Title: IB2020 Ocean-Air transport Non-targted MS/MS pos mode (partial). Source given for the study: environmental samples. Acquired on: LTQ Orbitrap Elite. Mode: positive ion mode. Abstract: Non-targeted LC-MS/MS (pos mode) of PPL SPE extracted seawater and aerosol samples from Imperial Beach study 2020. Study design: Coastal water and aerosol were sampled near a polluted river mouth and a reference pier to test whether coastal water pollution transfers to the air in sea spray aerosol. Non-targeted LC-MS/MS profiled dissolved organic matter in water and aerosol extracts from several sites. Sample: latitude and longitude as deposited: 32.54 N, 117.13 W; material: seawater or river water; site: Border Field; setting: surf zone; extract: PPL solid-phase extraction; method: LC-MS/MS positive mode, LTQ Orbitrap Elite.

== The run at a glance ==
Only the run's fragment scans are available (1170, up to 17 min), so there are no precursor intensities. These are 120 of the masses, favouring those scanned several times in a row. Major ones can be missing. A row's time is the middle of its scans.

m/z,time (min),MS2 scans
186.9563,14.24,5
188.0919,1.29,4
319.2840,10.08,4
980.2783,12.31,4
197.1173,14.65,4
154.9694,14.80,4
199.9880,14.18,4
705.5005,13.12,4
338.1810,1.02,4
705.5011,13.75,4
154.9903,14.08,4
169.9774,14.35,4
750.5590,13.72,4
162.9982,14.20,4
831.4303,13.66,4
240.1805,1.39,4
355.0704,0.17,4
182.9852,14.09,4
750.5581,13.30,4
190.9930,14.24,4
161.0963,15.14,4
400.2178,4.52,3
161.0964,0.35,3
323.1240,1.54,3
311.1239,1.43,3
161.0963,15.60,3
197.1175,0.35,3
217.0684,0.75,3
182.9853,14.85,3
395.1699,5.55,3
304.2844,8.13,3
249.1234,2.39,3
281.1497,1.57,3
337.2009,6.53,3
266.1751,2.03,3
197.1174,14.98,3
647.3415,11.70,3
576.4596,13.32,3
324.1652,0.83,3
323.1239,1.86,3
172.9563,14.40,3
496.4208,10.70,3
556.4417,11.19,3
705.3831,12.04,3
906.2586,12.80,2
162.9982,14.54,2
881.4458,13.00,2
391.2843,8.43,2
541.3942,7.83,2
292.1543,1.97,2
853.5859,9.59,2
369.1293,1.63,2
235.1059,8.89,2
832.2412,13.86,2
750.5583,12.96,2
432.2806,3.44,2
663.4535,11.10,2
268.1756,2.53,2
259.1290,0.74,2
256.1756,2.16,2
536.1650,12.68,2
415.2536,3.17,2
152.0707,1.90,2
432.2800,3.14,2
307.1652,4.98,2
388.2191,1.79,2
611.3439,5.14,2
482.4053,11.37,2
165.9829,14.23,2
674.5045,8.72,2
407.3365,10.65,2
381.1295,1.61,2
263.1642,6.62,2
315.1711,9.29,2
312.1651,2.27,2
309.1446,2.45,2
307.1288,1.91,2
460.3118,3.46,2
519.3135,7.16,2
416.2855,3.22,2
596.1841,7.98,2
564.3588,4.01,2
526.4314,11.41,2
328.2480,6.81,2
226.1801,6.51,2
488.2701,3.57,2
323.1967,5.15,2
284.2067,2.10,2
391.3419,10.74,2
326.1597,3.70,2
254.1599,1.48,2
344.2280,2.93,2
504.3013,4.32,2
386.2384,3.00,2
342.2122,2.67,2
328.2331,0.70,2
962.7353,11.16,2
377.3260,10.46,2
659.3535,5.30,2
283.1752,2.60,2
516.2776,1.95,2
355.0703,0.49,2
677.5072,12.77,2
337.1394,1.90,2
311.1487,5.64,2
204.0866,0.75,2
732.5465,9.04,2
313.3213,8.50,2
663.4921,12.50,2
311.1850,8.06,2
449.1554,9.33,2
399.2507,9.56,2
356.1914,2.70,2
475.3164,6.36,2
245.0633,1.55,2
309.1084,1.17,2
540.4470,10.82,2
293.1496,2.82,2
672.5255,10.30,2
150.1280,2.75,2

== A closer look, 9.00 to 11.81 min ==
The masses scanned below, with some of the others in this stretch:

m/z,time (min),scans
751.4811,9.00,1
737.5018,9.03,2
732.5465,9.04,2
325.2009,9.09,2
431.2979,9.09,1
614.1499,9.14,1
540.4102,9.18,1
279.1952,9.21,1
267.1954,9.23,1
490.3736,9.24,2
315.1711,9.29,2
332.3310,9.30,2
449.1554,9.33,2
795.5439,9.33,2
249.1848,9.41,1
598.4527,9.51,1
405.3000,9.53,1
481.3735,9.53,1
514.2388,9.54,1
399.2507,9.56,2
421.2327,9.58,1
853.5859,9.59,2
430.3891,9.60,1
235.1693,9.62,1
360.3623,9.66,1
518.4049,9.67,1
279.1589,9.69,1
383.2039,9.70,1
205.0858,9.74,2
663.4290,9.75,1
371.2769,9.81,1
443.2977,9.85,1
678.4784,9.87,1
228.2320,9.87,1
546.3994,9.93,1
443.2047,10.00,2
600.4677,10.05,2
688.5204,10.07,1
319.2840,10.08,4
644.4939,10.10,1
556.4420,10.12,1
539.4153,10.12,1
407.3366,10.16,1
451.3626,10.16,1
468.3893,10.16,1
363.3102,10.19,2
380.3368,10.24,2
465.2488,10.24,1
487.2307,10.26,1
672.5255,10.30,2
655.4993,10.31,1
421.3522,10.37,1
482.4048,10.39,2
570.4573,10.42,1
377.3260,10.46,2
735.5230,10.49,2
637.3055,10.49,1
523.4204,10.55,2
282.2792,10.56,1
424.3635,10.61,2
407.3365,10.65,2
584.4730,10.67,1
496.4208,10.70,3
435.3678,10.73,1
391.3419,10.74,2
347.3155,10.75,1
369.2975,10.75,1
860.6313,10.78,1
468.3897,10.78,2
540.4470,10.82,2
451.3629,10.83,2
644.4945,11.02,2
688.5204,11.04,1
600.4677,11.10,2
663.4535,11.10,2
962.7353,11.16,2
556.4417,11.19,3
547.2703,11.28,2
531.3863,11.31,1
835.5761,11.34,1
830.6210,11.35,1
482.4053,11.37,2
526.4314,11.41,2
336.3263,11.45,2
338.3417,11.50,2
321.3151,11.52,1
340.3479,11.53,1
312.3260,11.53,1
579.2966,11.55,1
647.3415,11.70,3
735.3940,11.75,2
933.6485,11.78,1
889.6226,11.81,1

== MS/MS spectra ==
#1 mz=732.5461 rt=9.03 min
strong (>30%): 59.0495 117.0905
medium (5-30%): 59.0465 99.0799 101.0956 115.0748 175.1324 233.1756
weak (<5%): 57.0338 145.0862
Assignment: Fragment formulas: 175.1324 C9H19O3+, 117.0905 C6H13O2+, 115.0748 C6H11O2+, 59.0495 C3H7O+. Likely PPG (12), CC(O)COC(C)COC(C)COC(C)COC(C)COC(C)COC(C)COC(C)COC(C)COC(C)COC(C)COC(C)CO (C36H74O13, [M+NH4]+).
Structure candidates for C36H74O13 [M+NH4]+, most likely first:
  PPG (12), CC(O)COC(C)COC(C)COC(C)COC(C)COC(C)COC(C)COC(C)COC(C)COC(C)COC(C)COC(C)CO: 0.88
  none of these: 0.12

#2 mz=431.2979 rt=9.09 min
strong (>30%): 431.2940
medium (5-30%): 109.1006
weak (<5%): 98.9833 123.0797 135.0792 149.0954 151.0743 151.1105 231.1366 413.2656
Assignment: Tentative composition C21H44NaO7+. Another ion of the same compound would help confirm this.

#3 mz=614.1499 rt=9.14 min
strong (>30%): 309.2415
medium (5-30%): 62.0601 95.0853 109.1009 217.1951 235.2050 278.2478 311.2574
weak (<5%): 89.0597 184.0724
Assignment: Small ions: 109.1009 C8H13+, 95.0853 C7H11+, 62.0601 C2H8NO+.

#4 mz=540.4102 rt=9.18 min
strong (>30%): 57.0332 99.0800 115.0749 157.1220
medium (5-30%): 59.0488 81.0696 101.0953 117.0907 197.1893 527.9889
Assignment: Assigned product ions: 157.1220 C9H17O2+, 115.0749 C6H11O2+, 57.0332 C3H5O+. Likely formula C27H54O9 ([M+NH4]+, ion C27H58NO9+). Likely class: Organooxygen compounds.
Structure candidates for C27H54O9 [M+NH4]+, most likely first:
  C=CCOCC(C)OCC(C)OCC(C)OCC(C)OCC(C)OCC(C)OCC(C)OCC(C)O (in silico): 0.19
  C=CCOC(C)COC(C)COC(C)COC(C)COC(C)COC(C)COC(C)COC(C)CO (in silico): 0.03
  none of these: 0.78

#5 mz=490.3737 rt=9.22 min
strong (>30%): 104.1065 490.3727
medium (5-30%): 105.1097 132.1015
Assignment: Assigned product ions: 132.1015 C6H14NO2+, 104.1065 C5H14NO+. [M+H]+ of C26H51NO7; probably LDGCC 16:0, CCCCCCCCCCCCCCCC(=O)OCC(O)COC(OCC[N+](C)(C)C)C(=O)[O-] or a near isomer.

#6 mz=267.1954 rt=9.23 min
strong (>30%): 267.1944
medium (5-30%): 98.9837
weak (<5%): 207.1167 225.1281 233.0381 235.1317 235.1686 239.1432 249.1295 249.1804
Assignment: Losses from the precursor: CH4O to 235.1686. Tentative composition C16H27O3+.

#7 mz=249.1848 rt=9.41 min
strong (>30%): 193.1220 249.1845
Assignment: Losses from the precursor: C4H8 to 193.1220. Likely formula C16H24O2 ([M+H]+, ion C16H25O2+).
Structure candidates for C16H24O2 [M+H]+, most likely first:
  3',5'-Bis(tert-butyl)-4'-hydroxyacetophenone, CC(=O)c1cc(C(C)(C)C)c(O)c(C(C)(C)C)c1: 0.33
  none of these: 0.67

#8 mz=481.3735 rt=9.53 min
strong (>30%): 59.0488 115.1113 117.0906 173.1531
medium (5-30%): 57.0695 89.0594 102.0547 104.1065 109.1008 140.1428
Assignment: Peaks explained: 173.1531 C10H21O2+, 117.0906 C6H13O2+, 59.0488 C3H7O+. Likely formula C25H52O8 ([M+H]+, ion C25H53O8+). Likely class: Organooxygen compounds.

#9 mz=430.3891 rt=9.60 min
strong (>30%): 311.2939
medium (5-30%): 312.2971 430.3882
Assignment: [M]+ of C25H52NO4; a weak lead is bis(2-hydroxyethyl)-methyl-(2-octadecanoyloxyethyl)azanium, CCCCCCCCCCCCCCCCCC(=O)OCC[N+](C)(CCO)CCO or something close to it.

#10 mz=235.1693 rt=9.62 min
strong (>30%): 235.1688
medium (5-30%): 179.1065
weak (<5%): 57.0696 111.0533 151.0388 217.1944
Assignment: Losses from the precursor: C4H8 to 179.1065. Assigned product ions: 179.1065 C11H15O2+, 57.0696 C4H9+. Likely formula C15H22O2 ([M+H]+, ion C15H23O2+).
Structure candidates for C15H22O2 [M+H]+, most likely first:
  butyl 4-tert-butylbenzoate, CCCCOC(=O)c1ccc(C(C)(C)C)cc1: 0.14
  butan-2-yl 4-tert-butylbenzoate, CCC(C)OC(=O)c1ccc(C(C)(C)C)cc1: 0.08
  none of these: 0.78

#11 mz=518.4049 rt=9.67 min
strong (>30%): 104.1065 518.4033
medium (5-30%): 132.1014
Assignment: Peaks explained: 132.1014 C6H14NO2+, 104.1065 C5H14NO+. [M+H]+ of C28H55NO7; a weak lead is LDGCC 18:0, CCCCCCCCCCCCCCCCCC(=O)OCC(O)COC(OCC[N+](C)(C)C)C(=O)[O-] or something close to it.

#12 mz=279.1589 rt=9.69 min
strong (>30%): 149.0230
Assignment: [M+H]+ of C16H22O4; a weak lead is Dibutyl phthalate, CCCCOC(=O)c1ccccc1C(=O)OCCCC or something close to it. Likely class: Benzene and substituted derivatives.

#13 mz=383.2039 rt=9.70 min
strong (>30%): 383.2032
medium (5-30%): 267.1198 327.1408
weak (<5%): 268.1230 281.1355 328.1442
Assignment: Losses from the precursor: C4H8 to 327.1408. Assigned product ions: 327.1408 C14H24NaO7+, 267.1198 C12H20NaO5+. Likely Tributyl citrate, CCCCOC(=O)CC(O)(CC(=O)OCCCC)C(=O)OCCCC (C18H32O7, [M+Na]+).
Structure candidates for C18H32O7 [M+Na]+, most likely first:
  Tributyl citrate, CCCCOC(=O)CC(O)(CC(=O)OCCCC)C(=O)OCCCC: 0.86
  tris(2-methylpropyl) 2-hydroxypropane-1,2,3-tricarboxylate, CC(C)COC(=O)CC(O)(CC(=O)OCC(C)C)C(=O)OCC(C)C: 0.06
  none of these: 0.08

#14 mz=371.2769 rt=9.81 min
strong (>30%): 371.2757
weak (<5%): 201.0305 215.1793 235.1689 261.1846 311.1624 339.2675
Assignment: Ion formula C19H40NaO5+; adduct and structure open. Another ion of the same compound would help confirm this.

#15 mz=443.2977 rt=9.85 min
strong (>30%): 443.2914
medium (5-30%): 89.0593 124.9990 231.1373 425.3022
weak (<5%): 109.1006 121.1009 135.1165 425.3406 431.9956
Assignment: Small ions: 135.1165 C10H15+, 121.1009 C9H13+, 109.1006 C8H13+, 89.0593 C4H9O2+. Often a marker: 89.0593 (polyethylene glycol unit); isomers are possible.

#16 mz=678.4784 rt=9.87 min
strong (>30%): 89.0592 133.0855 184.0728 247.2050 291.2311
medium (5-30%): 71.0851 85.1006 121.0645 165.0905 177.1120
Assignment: Formula candidates: C35H68NO11+, score 0.67. If right, neutral C35H64O11, [M+NH4]+. If C35H68NO11+: assigned ions: 291.2311 C19H31O2+, 247.2050 C17H27O+, 133.0855 C6H13O3+, 89.0592 C4H9O2+.

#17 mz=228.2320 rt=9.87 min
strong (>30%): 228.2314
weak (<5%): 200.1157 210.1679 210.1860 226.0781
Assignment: Ion formula C14H30NO+; adduct and structure open. This scan alone may not settle the call.

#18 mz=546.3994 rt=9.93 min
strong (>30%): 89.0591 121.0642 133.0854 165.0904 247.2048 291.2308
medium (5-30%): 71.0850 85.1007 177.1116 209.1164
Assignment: Assigned product ions: 291.2308 C19H31O2+, 247.2048 C17H27O+, 165.0904 C10H13O2+. [M+NH4]+ of C29H52O8; a weak lead is CCCCCCCCCc1ccc(OCCOCCOCCOCCOCCOCCOCCO)cc1 or something close to it. Likely class: Benzene and substituted derivatives.
Structure candidates for C29H52O8 [M+NH4]+, most likely first:
  CCCCCCCCCc1ccc(OCCOCCOCCOCCOCCOCCOCCO)cc1: 0.22
  CCCCCCC(C)(C)c1ccc(OCCOCCOCCOCCOCCOCCOCCO)cc1: 0.18
  none of these: 0.60

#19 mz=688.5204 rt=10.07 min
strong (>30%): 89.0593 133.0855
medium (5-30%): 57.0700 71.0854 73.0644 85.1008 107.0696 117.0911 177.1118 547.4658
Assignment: Peaks explained: 177.1118 C8H17O4+, 133.0855 C6H13O3+, 89.0593 C4H9O2+, 85.1008 C6H13+, 71.0854 C5H11+, 57.0700 C4H9+. [M+NH4]+ of C34H70O12; a weak lead is CCCCCCCCCCCCOCCOCCOCCOCCOCCOCCOCCOCCOCCOCCOCCO or something close to it. Likely class: Organooxygen compounds.

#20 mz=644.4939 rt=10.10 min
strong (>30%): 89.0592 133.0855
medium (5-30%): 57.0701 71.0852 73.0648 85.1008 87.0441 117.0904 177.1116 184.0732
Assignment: Fragments: 177.1116 C8H17O4+, 133.0855 C6H13O3+, 89.0592 C4H9O2+, 85.1008 C6H13+. [M+NH4]+ of C32H66O11; a weak lead is CCCCCCCCCCCCOCCOCCOCCOCCOCCOCCOCCOCCOCCOCCO or something close to it. Likely class: Organooxygen compounds.

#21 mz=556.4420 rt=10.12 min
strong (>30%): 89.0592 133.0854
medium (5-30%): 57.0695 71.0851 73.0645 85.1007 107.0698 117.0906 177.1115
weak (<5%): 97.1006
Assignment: Assigned product ions: 177.1115 C8H17O4+, 133.0854 C6H13O3+, 89.0592 C4H9O2+, 85.1007 C6H13+. [M+NH4]+ of C28H58O9; a weak lead is Octaethylene glycol monododecyl ether, CCCCCCCCCCCCOCCOCCOCCOCCOCCOCCOCCOCCO or something close to it.

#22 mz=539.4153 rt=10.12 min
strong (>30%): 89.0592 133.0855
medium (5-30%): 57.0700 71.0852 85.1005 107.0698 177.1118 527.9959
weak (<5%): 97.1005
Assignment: Appears at about the same time as scan 21, and together they fit one molecule, C28H58O9, as [M+NH4]+ there and [M+H]+ here. Fragment formulas: 133.0855 C6H13O3+, 89.0592 C4H9O2+. [M+H]+ of C28H58O9; a weak lead is Octaethylene glycol monododecyl ether, CCCCCCCCCCCCOCCOCCOCCOCCOCCOCCOCCOCCO or something close to it. Likely class: Organooxygen compounds.

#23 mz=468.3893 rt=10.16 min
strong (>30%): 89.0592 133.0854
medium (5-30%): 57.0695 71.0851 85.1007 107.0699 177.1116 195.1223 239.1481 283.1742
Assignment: Fragments: 283.1742 C12H27O7+, 239.1481 C10H23O6+, 107.0699 C4H11O3+, 85.1007 C6H13+, 71.0851 C5H11+, 57.0695 C4H9+. Likely formula C24H50O7 ([M+NH4]+, ion C24H54NO7+). Likely class: Organooxygen compounds.
Structure candidates for C24H50O7 [M+NH4]+, most likely first:
  Hexaethylene glycol monododecyl ether, CCCCCCCCCCCCOCCOCCOCCOCCOCCOCCO: 0.38
  CCCCCCCCCCC(C)OCCOCCOCCOCCOCCOCCO (in silico): 0.05
  none of these: 0.57

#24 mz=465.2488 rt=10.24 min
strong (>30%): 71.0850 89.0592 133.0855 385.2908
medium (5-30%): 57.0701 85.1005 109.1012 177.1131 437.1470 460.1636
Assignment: Losses from the precursor: SO3 to 385.2908. Small ions: 133.0855 C6H13O3+, 89.0592 C4H9O2+, 85.1005 C6H13+, 71.0850 C5H11+, 57.0701 C4H9+. Often a marker: 133.0855 (polyethylene glycol unit), 89.0592 (polyethylene glycol unit); isomers are possible. Formula candidates: C20H42NaO8S+, score 0.11.

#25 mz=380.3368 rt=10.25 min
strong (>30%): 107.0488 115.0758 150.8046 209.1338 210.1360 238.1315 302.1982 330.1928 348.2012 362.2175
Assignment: Tentative composition C20H46NO5+. Another ion of the same compound would help confirm this.

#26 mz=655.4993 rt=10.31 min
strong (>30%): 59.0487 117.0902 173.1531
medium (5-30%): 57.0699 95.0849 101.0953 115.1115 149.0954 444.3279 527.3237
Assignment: Assigned product ions: 173.1531 C10H21O2+, 149.0954 C10H13O+, 117.0902 C6H13O2+, 115.1115 C7H15O+, 59.0487 C3H7O+, 57.0699 C4H9+. Likely formula C34H70O11 ([M+H]+, ion C34H71O11+). Likely class: Organooxygen compounds.
Structure candidates for C34H70O11 [M+H]+, most likely first:
  CCCCOC(C)COC(C)COC(C)COC(C)COC(C)COC(C)COC(C)COC(C)COC(C)COC(C)CO: 0.26
  CCCCOCC(C)OCC(C)OCC(C)OCC(C)OCC(C)OCC(C)OCC(C)OCC(C)OCC(C)OCC(C)O (in silico): 0.08
  none of these: 0.66

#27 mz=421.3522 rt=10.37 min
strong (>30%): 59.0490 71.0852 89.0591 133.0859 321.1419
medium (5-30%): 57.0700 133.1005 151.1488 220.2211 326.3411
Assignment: Tentative composition C23H49O6+.

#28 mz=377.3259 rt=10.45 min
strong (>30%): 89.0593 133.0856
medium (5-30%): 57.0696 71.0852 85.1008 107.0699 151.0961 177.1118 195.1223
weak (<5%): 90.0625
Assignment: Fragments: 195.1223 C8H19O5+, 107.0699 C4H11O3+, 85.1008 C6H13+, 71.0852 C5H11+. [M+H]+ of C21H44O5; a weak lead is 2-[2-[2-(2-tridecoxyethoxy)ethoxy]ethoxy]ethanol, CCCCCCCCCCCCCOCCOCCOCCOCCO or something close to it. Likely class: Organooxygen compounds.

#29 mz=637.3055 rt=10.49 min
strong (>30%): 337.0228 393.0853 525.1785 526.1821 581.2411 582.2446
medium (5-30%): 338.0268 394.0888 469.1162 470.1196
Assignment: Losses from the precursor: C4H8 to 581.2411. Assigned product ions: 581.2411 C29H43O8P2+, 525.1785 C25H35O8P2+, 393.0853 C15H23O8P2+, 337.0228 C11H15O8P2+. Tentative composition C33H51O8P2+.
Structure candidates for C33H50O8P2 [M+H]+, most likely first:
  CC(C)(C)c1ccc(OP2(=O)OCC3(CO2)COP(=O)(Oc2ccc(C(C)(C)C)cc2C(C)(C)C)OC3)c(C(C)(C)C)c1: 0.47
  none of these: 0.53

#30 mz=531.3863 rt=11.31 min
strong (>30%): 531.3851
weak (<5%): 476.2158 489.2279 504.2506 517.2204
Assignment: Ion formula C27H56NaO8+; adduct and structure open. Another ion of the same compound would help confirm this.

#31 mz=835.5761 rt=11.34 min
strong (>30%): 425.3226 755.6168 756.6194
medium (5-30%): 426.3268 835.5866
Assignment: Tentative composition C42H84NaO14+. Another ion of the same compound would help confirm this. Some main peaks are unassigned, so the spectrum may be mixed.

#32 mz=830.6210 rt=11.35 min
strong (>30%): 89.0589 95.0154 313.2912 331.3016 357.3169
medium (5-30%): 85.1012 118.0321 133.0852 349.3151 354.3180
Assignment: Tentative composition C42H88NO14+. This scan alone may not settle the call.

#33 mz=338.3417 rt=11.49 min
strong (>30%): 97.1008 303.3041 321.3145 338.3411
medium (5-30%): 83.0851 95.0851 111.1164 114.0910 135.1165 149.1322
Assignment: Fragments: 321.3145 C22H41O+, 303.3041 C22H39+, 97.1008 C7H13+, 83.0851 C6H11+. C22H43NO, seen as [M+H]+: FA 22:1 amide.

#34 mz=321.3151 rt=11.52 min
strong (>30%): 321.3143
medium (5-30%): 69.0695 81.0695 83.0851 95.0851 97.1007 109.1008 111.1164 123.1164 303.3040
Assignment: Appears at about the same time as scan 33, and the two masses fit one molecule, C22H43NO, as [M+H]+ there and [M+H-NH3]+ here. The ion is then C22H41O+.

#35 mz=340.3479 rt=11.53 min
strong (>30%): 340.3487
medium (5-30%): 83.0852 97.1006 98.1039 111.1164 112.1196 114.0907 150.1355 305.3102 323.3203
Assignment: Losses from the precursor: NH3 to 323.3203, H2O + NH3 to 305.3102. Small ions: 114.0907 C6H12NO+, 111.1164 C8H15+, 97.1006 C7H13+, 83.0852 C6H11+.

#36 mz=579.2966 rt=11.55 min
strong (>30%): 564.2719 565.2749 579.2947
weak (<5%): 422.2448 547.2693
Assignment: Likely formula C35H38N4O4 ([M+H]+, ion C35H39N4O4+).
Structure candidates for C35H38N4O4 [M+H]+, most likely first:
  CCC1=C(C)C2=NC1=CC1=C(C)C3=C(O)CC(=C4NC(=C(C)C5=NC(=C2)C(C(C)=O)=C5C)C(C)C4CCC(=O)OC)C3=N1: 0.14
  CCC(O)=C1C2=NC(=C1C)C=C1NC(=C3CC(=O)C4=C(C)C(=CC5=NC(=C2)C(C)=C5CC)N=C34)C(CCC(=O)OC)C1C: 0.09
  none of these: 0.77

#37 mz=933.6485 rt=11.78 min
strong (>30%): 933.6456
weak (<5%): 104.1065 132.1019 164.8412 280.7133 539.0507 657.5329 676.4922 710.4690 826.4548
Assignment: Small ions: 132.1019 C6H14NO2+, 104.1065 C5H14NO+. Often a marker: 104.1065 (choline); isomers are possible.

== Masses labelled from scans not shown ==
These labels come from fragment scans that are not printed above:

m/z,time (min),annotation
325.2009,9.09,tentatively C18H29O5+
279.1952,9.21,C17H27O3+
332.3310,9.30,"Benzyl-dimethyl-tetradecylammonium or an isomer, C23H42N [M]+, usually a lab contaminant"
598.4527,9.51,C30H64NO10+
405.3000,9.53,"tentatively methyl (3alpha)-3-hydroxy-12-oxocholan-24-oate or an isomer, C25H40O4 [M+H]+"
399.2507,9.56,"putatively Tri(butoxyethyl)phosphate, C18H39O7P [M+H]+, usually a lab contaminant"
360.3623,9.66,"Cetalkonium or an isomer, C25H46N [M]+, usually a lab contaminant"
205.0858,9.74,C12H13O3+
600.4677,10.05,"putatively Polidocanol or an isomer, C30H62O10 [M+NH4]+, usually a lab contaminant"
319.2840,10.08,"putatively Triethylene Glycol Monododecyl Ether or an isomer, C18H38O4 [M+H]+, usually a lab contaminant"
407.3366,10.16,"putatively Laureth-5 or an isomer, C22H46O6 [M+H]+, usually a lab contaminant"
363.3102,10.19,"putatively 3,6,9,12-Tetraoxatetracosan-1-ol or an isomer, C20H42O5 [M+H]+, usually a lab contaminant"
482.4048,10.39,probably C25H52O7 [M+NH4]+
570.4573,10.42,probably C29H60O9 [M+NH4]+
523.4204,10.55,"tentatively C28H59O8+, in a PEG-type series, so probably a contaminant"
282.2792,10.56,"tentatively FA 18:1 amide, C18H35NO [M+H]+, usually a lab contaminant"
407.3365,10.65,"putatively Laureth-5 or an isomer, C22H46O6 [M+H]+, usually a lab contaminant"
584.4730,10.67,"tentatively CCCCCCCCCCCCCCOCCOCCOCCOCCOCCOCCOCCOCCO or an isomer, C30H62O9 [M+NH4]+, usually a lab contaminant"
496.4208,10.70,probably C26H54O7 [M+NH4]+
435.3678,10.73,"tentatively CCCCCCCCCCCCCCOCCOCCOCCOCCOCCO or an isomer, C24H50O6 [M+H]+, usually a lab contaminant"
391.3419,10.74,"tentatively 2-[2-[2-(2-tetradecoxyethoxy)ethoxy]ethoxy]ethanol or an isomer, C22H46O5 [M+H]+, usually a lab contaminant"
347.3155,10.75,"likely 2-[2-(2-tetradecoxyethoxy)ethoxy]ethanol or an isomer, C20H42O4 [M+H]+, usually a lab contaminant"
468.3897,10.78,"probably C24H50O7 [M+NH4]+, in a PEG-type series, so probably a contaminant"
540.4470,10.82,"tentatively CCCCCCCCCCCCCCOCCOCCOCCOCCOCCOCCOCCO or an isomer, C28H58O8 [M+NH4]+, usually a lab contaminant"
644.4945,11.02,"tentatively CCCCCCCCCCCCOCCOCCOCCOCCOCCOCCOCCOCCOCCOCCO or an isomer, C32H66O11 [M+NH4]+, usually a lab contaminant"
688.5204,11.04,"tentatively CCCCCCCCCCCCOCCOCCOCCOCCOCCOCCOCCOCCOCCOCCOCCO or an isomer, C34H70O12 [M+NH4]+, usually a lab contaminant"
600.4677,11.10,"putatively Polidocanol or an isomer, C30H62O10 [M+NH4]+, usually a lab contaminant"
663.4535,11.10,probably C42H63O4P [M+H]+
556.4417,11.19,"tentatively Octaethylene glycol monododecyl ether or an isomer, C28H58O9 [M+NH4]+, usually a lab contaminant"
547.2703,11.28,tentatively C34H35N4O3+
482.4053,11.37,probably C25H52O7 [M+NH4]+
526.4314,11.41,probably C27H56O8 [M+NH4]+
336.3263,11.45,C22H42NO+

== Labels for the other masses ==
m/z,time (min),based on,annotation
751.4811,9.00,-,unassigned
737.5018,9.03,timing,"probably [M+Na]+ of the molecule that gives 732.5465 (likely PPG (12)), usually a lab contaminant"
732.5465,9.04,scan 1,"likely PPG (12), C36H74O13 [M+NH4]+, usually a lab contaminant"
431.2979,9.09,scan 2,tentatively C21H44NaO7+
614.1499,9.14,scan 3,unassigned
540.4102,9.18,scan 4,probably C27H54O9 [M+NH4]+
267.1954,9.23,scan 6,tentatively C16H27O3+
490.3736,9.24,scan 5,"likely LDGCC 16:0 or an isomer, C26H51NO7 [M+H]+"
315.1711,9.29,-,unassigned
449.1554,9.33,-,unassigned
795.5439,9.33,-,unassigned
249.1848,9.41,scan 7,probably C16H24O2 [M+H]+
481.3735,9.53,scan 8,probably C25H52O8 [M+H]+
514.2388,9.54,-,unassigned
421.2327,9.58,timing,"probably [M+Na]+ of the molecule that gives 399.2507 (putatively Tri(butoxyethyl)phosphate), usually a lab contaminant"
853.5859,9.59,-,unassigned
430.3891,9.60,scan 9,"tentatively bis(2-hydroxyethyl)-methyl-(2-octadecanoyloxyethyl)azanium or an isomer, C25H52NO4 [M]+, usually a lab contaminant"
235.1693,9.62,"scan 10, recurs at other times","probably C15H22O2 [M+H]+ (perhaps background, or a peak's tail)"
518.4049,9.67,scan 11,"tentatively LDGCC 18:0 or an isomer, C28H55NO7 [M+H]+"
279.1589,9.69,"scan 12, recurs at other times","tentatively Dibutyl phthalate or an isomer, C16H22O4 [M+H]+, usually a lab contaminant (perhaps background, or a peak's tail)"
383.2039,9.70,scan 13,"likely Tributyl citrate, C18H32O7 [M+Na]+, usually a lab contaminant"
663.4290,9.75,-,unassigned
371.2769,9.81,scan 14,probably C19H40NaO5+
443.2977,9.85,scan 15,unassigned
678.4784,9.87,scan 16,unassigned
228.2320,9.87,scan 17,probably C14H30NO+
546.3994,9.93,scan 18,"tentatively CCCCCCCCCc1ccc(OCCOCCOCCOCCOCCOCCOCCO)cc1 or an isomer, C29H52O8 [M+NH4]+, usually a lab contaminant"
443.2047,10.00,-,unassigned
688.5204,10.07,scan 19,"tentatively CCCCCCCCCCCCOCCOCCOCCOCCOCCOCCOCCOCCOCCOCCOCCO or an isomer, C34H70O12 [M+NH4]+, usually a lab contaminant"
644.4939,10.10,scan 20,"tentatively CCCCCCCCCCCCOCCOCCOCCOCCOCCOCCOCCOCCOCCOCCO or an isomer, C32H66O11 [M+NH4]+, usually a lab contaminant"
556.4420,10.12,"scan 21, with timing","probably [M+NH4]+ of the molecule that gives 539.4153 (tentatively Octaethylene glycol monododecyl ether or an isomer), usually a lab contaminant"
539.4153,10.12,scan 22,"tentatively Octaethylene glycol monododecyl ether or an isomer, C28H58O9 [M+H]+, usually a lab contaminant"
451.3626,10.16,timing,"probably [M+H]+ of the molecule that gives 468.3893 (C24H50O7), in a PEG-type series, so probably a contaminant"
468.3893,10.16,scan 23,"probably C24H50O7 [M+NH4]+, in a PEG-type series, so probably a contaminant"
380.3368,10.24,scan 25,"tentatively C20H46NO5+, in a PEG-type series, so probably a contaminant"
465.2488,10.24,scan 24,unassigned
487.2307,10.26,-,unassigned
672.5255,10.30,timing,probably [M+NH4]+ of the molecule that gives 655.4993 (C34H70O11)
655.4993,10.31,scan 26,probably C34H70O11 [M+H]+
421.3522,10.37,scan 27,tentatively C23H49O6+
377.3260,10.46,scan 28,"tentatively 2-[2-[2-(2-tridecoxyethoxy)ethoxy]ethoxy]ethanol or an isomer, C21H44O5 [M+H]+, usually a lab contaminant"
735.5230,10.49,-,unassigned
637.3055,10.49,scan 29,tentatively C33H51O8P2+
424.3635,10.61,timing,"probably [M+NH4]+ of the molecule that gives 407.3365 (putatively Laureth-5 or an isomer), usually a lab contaminant"
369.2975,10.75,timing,"probably [M+Na]+ of the molecule that gives 347.3155 (likely 2-[2-(2-tetradecoxyethoxy)ethoxy]ethanol or an isomer), usually a lab contaminant"
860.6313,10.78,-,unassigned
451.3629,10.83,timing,"probably [M+H]+ of the molecule that gives 468.3897 (C24H50O7), in a PEG-type series, so probably a contaminant"
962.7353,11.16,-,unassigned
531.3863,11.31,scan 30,probably C27H56NaO8+
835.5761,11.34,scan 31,tentatively C42H84NaO14+ (the spectrum may be mixed)
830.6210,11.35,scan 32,tentatively C42H88NO14+
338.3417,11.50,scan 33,"putatively FA 22:1 amide, C22H43NO [M+H]+, usually a lab contaminant"
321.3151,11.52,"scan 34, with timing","probably [M+H-NH3]+ of the molecule that gives 338.3417 (putatively FA 22:1 amide), usually a lab contaminant"
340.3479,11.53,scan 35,unassigned
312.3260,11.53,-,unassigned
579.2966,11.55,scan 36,probably C35H38N4O4 [M+H]+
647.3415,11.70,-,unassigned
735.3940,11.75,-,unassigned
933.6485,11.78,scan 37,unassigned
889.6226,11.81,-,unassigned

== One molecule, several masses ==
- At 9.04 min, 2 masses probably come from one molecule, likely PPG (12) (C36H74O13), usually a lab contaminant: 732.5465 [M+NH4]+ and 737.5018 [M+Na]+.
- At 9.56 min, 2 masses probably come from one molecule, putatively Tri(butoxyethyl)phosphate (C18H39O7P), usually a lab contaminant: 399.2507 [M+H]+ and 421.2327 [M+Na]+.
- At 10.12 min, 2 masses probably come from one molecule, tentatively Octaethylene glycol monododecyl ether or an isomer (C28H58O9), usually a lab contaminant: 539.4153 [M+H]+ and 556.4420 [M+NH4]+.
- At 10.16 min, 2 masses probably come from one molecule, C24H50O7, in a PEG-type series, so probably a contaminant: 468.3893 [M+NH4]+ and 451.3626 [M+H]+.
- At 10.31 min, 2 masses probably come from one molecule, C34H70O11: 655.4993 [M+H]+ and 672.5255 [M+NH4]+.
- At 10.65 min, 2 masses probably come from one molecule, putatively Laureth-5 or an isomer (C22H46O6), usually a lab contaminant: 407.3365 [M+H]+ and 424.3635 [M+NH4]+.
- At 10.75 min, 2 masses probably come from one molecule, likely 2-[2-(2-tetradecoxyethoxy)ethoxy]ethanol or an isomer (C20H42O4), usually a lab contaminant: 347.3155 [M+H]+ and 369.2975 [M+Na]+.
- At 10.78 min, 2 masses probably come from one molecule, C24H50O7, in a PEG-type series, so probably a contaminant: 468.3897 [M+NH4]+ and 451.3629 [M+H]+.
- At 11.50 min, 2 masses probably come from one molecule, putatively FA 22:1 amide (C22H43NO), usually a lab contaminant: 338.3417 [M+H]+ and 321.3151 [M+H-NH3]+.